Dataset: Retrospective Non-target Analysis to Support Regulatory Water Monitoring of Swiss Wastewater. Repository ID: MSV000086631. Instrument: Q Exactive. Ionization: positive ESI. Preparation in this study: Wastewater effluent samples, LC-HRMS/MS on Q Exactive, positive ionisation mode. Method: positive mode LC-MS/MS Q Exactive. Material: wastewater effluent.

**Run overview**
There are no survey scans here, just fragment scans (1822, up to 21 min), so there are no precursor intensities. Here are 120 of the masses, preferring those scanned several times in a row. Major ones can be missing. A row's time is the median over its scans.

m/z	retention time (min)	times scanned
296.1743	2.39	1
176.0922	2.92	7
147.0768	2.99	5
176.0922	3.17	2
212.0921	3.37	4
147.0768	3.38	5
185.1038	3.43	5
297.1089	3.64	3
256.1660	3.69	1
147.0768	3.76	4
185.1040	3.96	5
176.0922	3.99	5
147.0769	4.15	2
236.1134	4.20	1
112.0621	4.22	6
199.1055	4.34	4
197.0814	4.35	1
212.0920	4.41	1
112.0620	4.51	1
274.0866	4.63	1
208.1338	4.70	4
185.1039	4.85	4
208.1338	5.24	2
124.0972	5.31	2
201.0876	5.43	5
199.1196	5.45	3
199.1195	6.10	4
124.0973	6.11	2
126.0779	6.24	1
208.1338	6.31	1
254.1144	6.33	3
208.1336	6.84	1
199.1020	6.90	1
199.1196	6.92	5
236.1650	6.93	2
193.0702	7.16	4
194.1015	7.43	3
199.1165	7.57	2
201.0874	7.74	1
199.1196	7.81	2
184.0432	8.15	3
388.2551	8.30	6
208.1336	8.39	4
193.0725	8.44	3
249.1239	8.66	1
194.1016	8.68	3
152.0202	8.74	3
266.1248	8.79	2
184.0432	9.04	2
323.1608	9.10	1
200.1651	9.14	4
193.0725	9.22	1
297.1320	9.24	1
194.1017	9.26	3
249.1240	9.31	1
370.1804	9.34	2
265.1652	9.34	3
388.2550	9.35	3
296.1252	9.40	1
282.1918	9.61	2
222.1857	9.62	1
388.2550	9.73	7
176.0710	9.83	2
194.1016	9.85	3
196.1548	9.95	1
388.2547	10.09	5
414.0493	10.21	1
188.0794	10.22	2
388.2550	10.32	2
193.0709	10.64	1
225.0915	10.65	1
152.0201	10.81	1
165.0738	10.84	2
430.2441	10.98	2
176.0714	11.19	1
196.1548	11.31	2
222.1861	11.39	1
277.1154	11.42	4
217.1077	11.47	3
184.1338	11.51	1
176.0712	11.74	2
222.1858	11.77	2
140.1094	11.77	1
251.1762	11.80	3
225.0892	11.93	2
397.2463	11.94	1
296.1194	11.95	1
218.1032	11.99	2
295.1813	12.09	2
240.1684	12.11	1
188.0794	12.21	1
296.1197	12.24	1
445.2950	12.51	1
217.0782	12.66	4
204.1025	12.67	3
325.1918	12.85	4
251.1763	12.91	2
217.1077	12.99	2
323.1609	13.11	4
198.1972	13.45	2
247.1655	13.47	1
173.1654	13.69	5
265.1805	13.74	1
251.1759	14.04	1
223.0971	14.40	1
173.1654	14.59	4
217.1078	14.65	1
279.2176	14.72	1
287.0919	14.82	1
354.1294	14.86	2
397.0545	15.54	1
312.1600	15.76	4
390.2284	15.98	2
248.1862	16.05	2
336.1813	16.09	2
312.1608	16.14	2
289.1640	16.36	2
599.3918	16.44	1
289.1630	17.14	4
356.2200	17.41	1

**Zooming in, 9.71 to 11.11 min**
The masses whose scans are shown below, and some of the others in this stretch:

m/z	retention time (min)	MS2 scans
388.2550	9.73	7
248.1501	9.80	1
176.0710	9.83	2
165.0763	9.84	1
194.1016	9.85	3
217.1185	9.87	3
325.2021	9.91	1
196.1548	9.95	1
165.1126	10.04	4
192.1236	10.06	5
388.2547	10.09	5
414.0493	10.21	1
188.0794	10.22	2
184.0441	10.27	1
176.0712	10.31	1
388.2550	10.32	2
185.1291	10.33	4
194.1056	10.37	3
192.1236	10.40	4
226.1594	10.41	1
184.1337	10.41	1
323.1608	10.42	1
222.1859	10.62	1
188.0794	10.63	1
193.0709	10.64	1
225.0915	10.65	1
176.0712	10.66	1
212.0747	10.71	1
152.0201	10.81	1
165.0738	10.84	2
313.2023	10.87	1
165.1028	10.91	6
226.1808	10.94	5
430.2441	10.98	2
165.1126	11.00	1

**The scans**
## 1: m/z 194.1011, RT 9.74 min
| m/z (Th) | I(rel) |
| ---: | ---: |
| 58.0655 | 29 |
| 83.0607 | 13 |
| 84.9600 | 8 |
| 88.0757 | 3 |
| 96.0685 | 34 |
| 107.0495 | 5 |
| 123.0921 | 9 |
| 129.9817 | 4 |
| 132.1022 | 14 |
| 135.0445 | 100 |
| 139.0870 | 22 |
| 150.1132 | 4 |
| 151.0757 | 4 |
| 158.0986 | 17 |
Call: Fragments with one fitting formula: 132.1022 C6H14NO2+, 83.0607 C4H7N2+, 58.0655 C3H8N+.

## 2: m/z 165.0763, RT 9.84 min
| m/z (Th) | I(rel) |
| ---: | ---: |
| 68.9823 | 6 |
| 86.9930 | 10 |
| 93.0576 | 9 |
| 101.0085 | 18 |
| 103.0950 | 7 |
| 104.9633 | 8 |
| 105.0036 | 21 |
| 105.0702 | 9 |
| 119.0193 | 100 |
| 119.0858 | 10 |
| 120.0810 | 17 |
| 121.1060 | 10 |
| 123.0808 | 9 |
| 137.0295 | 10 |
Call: Unassigned.

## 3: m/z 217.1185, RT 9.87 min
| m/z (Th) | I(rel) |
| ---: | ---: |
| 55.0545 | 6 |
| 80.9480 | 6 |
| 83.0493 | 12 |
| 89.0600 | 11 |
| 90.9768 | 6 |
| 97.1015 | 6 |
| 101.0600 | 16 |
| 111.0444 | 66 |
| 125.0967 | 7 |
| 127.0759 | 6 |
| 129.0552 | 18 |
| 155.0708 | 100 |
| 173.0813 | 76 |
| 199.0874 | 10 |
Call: Fragments with one fitting formula: 173.0813 C8H13O4+, 155.0708 C8H11O3+, 129.0552 C6H9O3+, 127.0759 C7H11O2+, 125.0967 C8H13O+, 111.0444 C6H7O2+, 101.0600 C5H9O2+, 97.1015 C7H13+, 89.0600 C4H9O2+, 83.0493 C5H7O+, 55.0545 C4H7+.

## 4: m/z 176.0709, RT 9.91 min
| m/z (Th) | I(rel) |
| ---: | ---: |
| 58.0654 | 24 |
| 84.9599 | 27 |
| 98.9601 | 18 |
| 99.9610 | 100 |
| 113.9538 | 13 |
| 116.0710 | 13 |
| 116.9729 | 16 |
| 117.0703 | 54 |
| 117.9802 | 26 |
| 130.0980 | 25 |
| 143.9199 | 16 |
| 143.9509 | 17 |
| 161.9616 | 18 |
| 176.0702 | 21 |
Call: Best ion formula, uncertain: C10H10NO2+. This spectrum alone may not be enough to confirm it. Much of the strong signal is not assigned to this ion.

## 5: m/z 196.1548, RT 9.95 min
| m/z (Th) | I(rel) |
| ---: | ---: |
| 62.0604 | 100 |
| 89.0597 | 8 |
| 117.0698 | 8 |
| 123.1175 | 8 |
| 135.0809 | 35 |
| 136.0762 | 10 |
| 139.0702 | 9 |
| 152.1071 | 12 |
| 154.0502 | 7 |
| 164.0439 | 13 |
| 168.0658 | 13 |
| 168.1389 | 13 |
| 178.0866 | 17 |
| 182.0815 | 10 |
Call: Ion formula C8H22NO4+; adduct and structure open. This scan alone may not settle the call.

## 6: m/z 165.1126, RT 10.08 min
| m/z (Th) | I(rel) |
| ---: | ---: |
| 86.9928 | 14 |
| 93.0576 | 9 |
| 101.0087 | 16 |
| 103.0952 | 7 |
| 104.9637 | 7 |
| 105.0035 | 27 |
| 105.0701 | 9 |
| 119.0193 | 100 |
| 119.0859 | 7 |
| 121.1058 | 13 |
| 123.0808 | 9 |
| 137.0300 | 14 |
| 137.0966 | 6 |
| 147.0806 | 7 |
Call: Best ion formula, uncertain: C7H17O4+. This spectrum alone may not be enough to confirm it. Much of the strong signal is not assigned to this ion.

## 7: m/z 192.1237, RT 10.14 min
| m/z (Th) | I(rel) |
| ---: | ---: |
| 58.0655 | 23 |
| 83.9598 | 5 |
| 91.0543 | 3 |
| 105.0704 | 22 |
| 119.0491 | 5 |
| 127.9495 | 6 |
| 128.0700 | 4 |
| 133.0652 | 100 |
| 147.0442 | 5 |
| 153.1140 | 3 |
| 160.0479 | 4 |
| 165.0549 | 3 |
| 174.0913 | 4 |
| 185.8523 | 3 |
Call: Best ion formula, uncertain: C8H18NO4+. This spectrum alone may not be enough to confirm it.

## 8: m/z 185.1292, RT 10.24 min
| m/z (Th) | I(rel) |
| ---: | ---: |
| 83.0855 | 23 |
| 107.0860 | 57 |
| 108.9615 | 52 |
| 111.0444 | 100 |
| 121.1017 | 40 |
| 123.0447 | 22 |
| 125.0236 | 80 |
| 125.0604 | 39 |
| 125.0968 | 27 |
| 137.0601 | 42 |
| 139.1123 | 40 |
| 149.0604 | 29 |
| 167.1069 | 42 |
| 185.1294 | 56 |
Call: Best ion formula, uncertain: C9H17N2O2+. This spectrum alone may not be enough to confirm it. Confidence 0.74.
Peaks:
- 83.0855 C6H11+
- 107.0860 C8H11+
- 111.0444 C6H7O2+
- 125.0604 C7H9O2+
- 125.0968 C8H13O+
- 185.1294 precursor

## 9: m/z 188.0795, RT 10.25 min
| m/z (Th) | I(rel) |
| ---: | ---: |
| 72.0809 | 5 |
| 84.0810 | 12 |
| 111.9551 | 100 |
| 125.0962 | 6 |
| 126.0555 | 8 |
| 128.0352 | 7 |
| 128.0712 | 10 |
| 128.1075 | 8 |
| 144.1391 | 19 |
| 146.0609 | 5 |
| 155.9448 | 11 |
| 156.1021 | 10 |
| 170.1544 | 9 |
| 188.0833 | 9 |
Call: Fragments with one fitting formula: 128.0712 C6H10NO2+, 126.0555 C6H8NO2+, 125.0962 C8H13O+, 84.0810 C5H10N+, 72.0809 C4H10N+.

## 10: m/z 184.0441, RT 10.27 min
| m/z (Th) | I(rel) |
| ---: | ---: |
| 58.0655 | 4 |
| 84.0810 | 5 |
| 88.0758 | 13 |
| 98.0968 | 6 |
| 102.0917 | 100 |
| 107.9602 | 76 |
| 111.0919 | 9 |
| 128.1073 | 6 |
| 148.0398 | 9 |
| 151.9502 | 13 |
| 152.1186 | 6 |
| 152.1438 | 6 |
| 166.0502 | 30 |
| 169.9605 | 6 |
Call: No confident match or formula.

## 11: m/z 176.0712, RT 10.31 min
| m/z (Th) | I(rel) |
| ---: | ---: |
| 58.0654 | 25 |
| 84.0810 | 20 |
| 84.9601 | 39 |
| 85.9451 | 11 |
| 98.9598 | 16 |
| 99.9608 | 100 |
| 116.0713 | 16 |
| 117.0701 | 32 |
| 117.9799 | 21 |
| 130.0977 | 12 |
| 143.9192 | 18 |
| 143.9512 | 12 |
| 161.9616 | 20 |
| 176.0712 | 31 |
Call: Best ion formula, uncertain: C10H10NO2+. This spectrum alone may not be enough to confirm it. Much of the strong signal is not assigned to this ion.

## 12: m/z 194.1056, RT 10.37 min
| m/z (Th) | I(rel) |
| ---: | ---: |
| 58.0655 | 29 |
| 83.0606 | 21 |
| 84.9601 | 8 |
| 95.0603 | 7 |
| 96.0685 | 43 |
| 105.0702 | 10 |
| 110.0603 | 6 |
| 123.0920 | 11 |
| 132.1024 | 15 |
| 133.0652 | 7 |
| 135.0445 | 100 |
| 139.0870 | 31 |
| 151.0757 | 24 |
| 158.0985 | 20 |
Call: Fragments with one fitting formula: 151.0757 C9H11O2+, 139.0870 C7H11N2O+, 123.0920 C7H11N2+, 83.0606 C4H7N2+, 58.0655 C3H8N+.

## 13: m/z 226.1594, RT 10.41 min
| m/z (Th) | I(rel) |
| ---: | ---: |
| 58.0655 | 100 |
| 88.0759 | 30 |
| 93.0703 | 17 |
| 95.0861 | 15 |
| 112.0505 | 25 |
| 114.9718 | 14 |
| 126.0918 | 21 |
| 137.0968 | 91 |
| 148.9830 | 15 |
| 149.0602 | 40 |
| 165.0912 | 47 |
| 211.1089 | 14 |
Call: Fragments with one fitting formula: 95.0861 C7H11+, 93.0703 C7H9+.

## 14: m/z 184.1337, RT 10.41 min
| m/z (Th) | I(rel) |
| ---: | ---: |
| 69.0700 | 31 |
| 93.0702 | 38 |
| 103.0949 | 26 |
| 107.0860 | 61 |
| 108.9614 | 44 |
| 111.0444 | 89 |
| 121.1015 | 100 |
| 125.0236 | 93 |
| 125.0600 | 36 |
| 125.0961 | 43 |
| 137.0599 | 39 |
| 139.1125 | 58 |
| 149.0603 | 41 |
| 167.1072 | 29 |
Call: Ion C10H18NO2+, likely [M+NH4]+ of C10H14O2; structure open. Confidence 0.98.
Peaks:
- 69.0700 C5H9+
- 93.0702 C7H9+
- 107.0860 C8H11+
- 111.0444 C6H7O2+
- 121.1015 C9H13+
- 125.0600 C7H9O2+
- 125.0961 C8H13O+
- 139.1125 C9H15O+
- 167.1072 C10H15O2+

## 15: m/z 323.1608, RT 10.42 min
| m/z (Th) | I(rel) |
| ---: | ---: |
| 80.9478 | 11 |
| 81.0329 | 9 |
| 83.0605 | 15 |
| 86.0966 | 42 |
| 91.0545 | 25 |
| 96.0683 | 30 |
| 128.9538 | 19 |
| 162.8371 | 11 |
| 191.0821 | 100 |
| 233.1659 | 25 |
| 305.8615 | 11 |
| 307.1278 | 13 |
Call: Ion C16H23N2O5+, likely [M+H]+ of C16H22N2O5; structure open. Confidence 0.94.
Peaks:
- 81.0329 C5H5O+
- 83.0605 C4H7N2+
- 86.0966 C5H12N+
- 91.0545 C7H7+
- 191.0821 C10H11N2O2+
- 233.1659 C14H21N2O+

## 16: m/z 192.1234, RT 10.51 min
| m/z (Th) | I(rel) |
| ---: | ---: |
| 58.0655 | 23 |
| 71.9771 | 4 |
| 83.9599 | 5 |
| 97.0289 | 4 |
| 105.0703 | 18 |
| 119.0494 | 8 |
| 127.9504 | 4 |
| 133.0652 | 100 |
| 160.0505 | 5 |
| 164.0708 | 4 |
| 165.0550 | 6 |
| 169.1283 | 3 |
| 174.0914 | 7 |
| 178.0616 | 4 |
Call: Best ion formula, uncertain: C8H18NO4+. This spectrum alone may not be enough to confirm it.

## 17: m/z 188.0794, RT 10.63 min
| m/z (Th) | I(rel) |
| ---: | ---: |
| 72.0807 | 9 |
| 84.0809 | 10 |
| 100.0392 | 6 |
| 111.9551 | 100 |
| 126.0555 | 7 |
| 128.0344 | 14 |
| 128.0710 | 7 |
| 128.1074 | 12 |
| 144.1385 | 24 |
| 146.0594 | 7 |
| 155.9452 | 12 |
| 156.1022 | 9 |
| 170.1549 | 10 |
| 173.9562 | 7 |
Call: Fragments with one fitting formula: 128.0710 C6H10NO2+, 128.0344 C5H6NO3+, 126.0555 C6H8NO2+, 84.0809 C5H10N+, 72.0807 C4H10N+.

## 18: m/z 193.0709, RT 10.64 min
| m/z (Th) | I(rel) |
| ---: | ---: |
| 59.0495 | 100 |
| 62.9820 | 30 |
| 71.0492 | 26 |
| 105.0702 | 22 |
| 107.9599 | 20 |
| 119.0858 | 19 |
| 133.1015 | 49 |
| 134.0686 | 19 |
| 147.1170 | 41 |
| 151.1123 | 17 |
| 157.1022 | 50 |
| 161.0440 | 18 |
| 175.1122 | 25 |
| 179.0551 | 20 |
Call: Ion C7H13O6+, likely [M+H]+ of C7H12O6; structure open. Much of the strong signal is not assigned to this ion.

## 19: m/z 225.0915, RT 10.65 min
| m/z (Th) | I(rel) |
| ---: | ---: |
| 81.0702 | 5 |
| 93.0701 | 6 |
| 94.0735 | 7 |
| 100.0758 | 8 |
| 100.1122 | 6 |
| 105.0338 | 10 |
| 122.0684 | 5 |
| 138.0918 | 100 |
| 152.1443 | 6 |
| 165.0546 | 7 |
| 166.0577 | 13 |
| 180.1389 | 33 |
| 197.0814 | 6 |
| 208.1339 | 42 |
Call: Best ion formula, uncertain: C15H13O2+. This spectrum alone may not be enough to confirm it. Much of the strong signal is not assigned to this ion.

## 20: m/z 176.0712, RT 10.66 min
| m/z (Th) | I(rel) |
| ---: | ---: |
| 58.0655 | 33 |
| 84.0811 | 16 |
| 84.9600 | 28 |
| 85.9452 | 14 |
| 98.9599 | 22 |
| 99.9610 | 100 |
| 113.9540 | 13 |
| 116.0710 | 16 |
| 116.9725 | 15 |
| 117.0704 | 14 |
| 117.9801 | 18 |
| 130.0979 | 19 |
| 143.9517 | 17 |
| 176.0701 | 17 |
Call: Best ion formula, uncertain: C10H10NO2+. This scan alone may not settle the call. Much of the strong signal is not assigned to this ion.

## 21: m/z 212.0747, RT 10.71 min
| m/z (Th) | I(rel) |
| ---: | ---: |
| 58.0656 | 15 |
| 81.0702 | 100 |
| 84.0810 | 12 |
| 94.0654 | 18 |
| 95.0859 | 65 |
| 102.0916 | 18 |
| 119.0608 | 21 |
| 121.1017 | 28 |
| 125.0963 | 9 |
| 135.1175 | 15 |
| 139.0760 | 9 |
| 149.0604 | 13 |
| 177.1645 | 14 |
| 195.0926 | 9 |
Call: Best ion formula, uncertain: C10H14NO2S+. This spectrum alone may not be enough to confirm it. Confidence 0.78.
Peaks:
- 58.0656 C3H8N+
- 81.0702 C6H9+
- 84.0810 C5H10N+
- 94.0654 C6H8N+
- 95.0859 C7H11+
- 121.1017 C9H13+
- 125.0963 C8H13O+
- 139.0760 C8H11O2+
- 149.0604 C9H9O2+
Ranked candidates for C10H13NO2S [M+H]+:
- 1-(benzenesulfonyl)pyrrolidine, O=S(=O)(c1ccccc1)N1CCCC1: 0.54
- none of these: 0.46

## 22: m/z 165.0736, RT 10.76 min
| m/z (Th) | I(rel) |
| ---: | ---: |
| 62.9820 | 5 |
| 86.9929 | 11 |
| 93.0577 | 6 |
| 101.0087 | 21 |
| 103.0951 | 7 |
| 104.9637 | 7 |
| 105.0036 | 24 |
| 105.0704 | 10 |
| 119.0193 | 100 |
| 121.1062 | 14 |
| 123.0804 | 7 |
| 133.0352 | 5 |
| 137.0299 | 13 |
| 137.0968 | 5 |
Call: Fragments with one fitting formula: 105.0704 C8H9+.

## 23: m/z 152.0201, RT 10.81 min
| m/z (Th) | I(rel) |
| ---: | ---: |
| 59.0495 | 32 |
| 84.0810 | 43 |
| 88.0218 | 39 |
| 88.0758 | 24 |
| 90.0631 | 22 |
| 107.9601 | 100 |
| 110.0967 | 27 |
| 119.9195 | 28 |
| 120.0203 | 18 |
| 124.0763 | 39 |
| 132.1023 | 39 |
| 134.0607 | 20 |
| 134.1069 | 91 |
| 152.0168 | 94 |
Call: No annotation.

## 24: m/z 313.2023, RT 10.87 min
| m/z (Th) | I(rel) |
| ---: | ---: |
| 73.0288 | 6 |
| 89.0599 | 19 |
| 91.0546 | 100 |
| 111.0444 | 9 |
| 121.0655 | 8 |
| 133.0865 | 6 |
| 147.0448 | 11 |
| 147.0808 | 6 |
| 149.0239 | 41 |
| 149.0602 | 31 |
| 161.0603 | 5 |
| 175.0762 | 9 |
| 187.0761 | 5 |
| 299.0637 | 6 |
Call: Fragments with one fitting formula: 133.0865 C6H13O3+, 121.0655 C8H9O+, 111.0444 C6H7O2+, 91.0546 C7H7+, 89.0599 C4H9O2+, 73.0288 C3H5O2+.

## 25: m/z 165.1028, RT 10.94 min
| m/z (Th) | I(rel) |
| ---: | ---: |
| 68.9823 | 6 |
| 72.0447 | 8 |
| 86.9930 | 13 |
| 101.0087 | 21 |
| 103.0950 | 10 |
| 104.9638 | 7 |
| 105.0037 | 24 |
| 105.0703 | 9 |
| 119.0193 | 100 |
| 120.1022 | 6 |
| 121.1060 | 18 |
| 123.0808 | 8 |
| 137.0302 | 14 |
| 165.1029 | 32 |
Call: Ion formula C9H13N2O+; adduct and structure open. This scan alone may not settle the call.

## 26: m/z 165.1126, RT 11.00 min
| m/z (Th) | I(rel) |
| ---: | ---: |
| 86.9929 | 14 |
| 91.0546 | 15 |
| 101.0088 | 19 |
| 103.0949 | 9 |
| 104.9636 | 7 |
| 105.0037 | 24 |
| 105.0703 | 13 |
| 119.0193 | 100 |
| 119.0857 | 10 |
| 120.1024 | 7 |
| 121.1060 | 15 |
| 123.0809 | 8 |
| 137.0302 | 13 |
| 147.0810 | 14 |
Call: Fragments with one fitting formula: 120.1024 C5H14NO2+.

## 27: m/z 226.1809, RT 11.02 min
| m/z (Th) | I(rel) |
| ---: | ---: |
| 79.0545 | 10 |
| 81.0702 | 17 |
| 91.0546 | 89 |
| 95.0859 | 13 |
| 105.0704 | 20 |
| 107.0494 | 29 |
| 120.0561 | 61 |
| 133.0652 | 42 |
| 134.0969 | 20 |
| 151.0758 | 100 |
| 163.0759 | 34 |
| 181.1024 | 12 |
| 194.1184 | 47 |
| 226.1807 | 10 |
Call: Best ion formula, uncertain: C13H24NO2+. This spectrum alone may not be enough to confirm it.

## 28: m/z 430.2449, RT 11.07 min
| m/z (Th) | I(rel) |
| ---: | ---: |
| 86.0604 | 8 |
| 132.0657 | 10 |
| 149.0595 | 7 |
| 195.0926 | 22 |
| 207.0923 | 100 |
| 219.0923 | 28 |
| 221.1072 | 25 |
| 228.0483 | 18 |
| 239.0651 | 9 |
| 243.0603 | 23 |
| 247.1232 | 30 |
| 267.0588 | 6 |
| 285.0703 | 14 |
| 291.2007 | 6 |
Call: Fragments with one fitting formula: 132.0657 C5H10NO3+, 86.0604 C4H8NO+.

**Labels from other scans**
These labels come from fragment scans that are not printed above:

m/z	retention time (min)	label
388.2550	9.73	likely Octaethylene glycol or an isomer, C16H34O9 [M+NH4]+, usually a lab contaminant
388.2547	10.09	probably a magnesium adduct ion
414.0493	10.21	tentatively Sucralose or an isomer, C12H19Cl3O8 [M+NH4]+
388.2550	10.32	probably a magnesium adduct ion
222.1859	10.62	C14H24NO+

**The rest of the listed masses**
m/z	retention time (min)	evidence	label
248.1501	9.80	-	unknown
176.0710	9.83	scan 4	tentatively C10H10NO2+ (the spectrum may be mixed)
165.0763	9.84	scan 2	unknown
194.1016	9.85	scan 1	unknown
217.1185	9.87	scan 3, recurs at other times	unknown (perhaps background, or a peak's tail)
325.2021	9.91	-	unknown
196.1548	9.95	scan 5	probably C8H22NO4+
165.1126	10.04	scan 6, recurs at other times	tentatively C7H17O4+ (the spectrum may be mixed) (perhaps background, or a peak's tail)
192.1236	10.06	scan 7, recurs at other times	tentatively C8H18NO4+ (perhaps background, or a peak's tail)
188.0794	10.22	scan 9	unknown
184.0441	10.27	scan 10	unknown
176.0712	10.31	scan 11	tentatively C10H10NO2+ (the spectrum may be mixed)
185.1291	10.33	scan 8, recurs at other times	tentatively C9H17N2O2+ (perhaps background, or a peak's tail)
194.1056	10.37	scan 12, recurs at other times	unknown (perhaps background, or a peak's tail)
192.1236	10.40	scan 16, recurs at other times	tentatively C8H18NO4+ (perhaps background, or a peak's tail)
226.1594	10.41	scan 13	unknown
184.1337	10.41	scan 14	probably C10H14O2 [M+NH4]+
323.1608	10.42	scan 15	probably C16H22N2O5 [M+H]+
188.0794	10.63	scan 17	unknown
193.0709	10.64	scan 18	probably C7H12O6 [M+H]+ (the spectrum may be mixed)
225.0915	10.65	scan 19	tentatively C15H13O2+ (the spectrum may be mixed)
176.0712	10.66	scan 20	tentatively C10H10NO2+ (the spectrum may be mixed)
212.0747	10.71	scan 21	tentatively C10H14NO2S+
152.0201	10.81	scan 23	unknown
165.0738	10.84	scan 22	unknown
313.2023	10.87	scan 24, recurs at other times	unknown (perhaps background, or a peak's tail)
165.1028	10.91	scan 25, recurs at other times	probably C9H13N2O+ (perhaps background, or a peak's tail)
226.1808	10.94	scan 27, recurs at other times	tentatively C13H24NO2+ (perhaps background, or a peak's tail)
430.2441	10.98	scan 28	unknown
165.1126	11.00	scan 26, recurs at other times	unknown (perhaps background, or a peak's tail)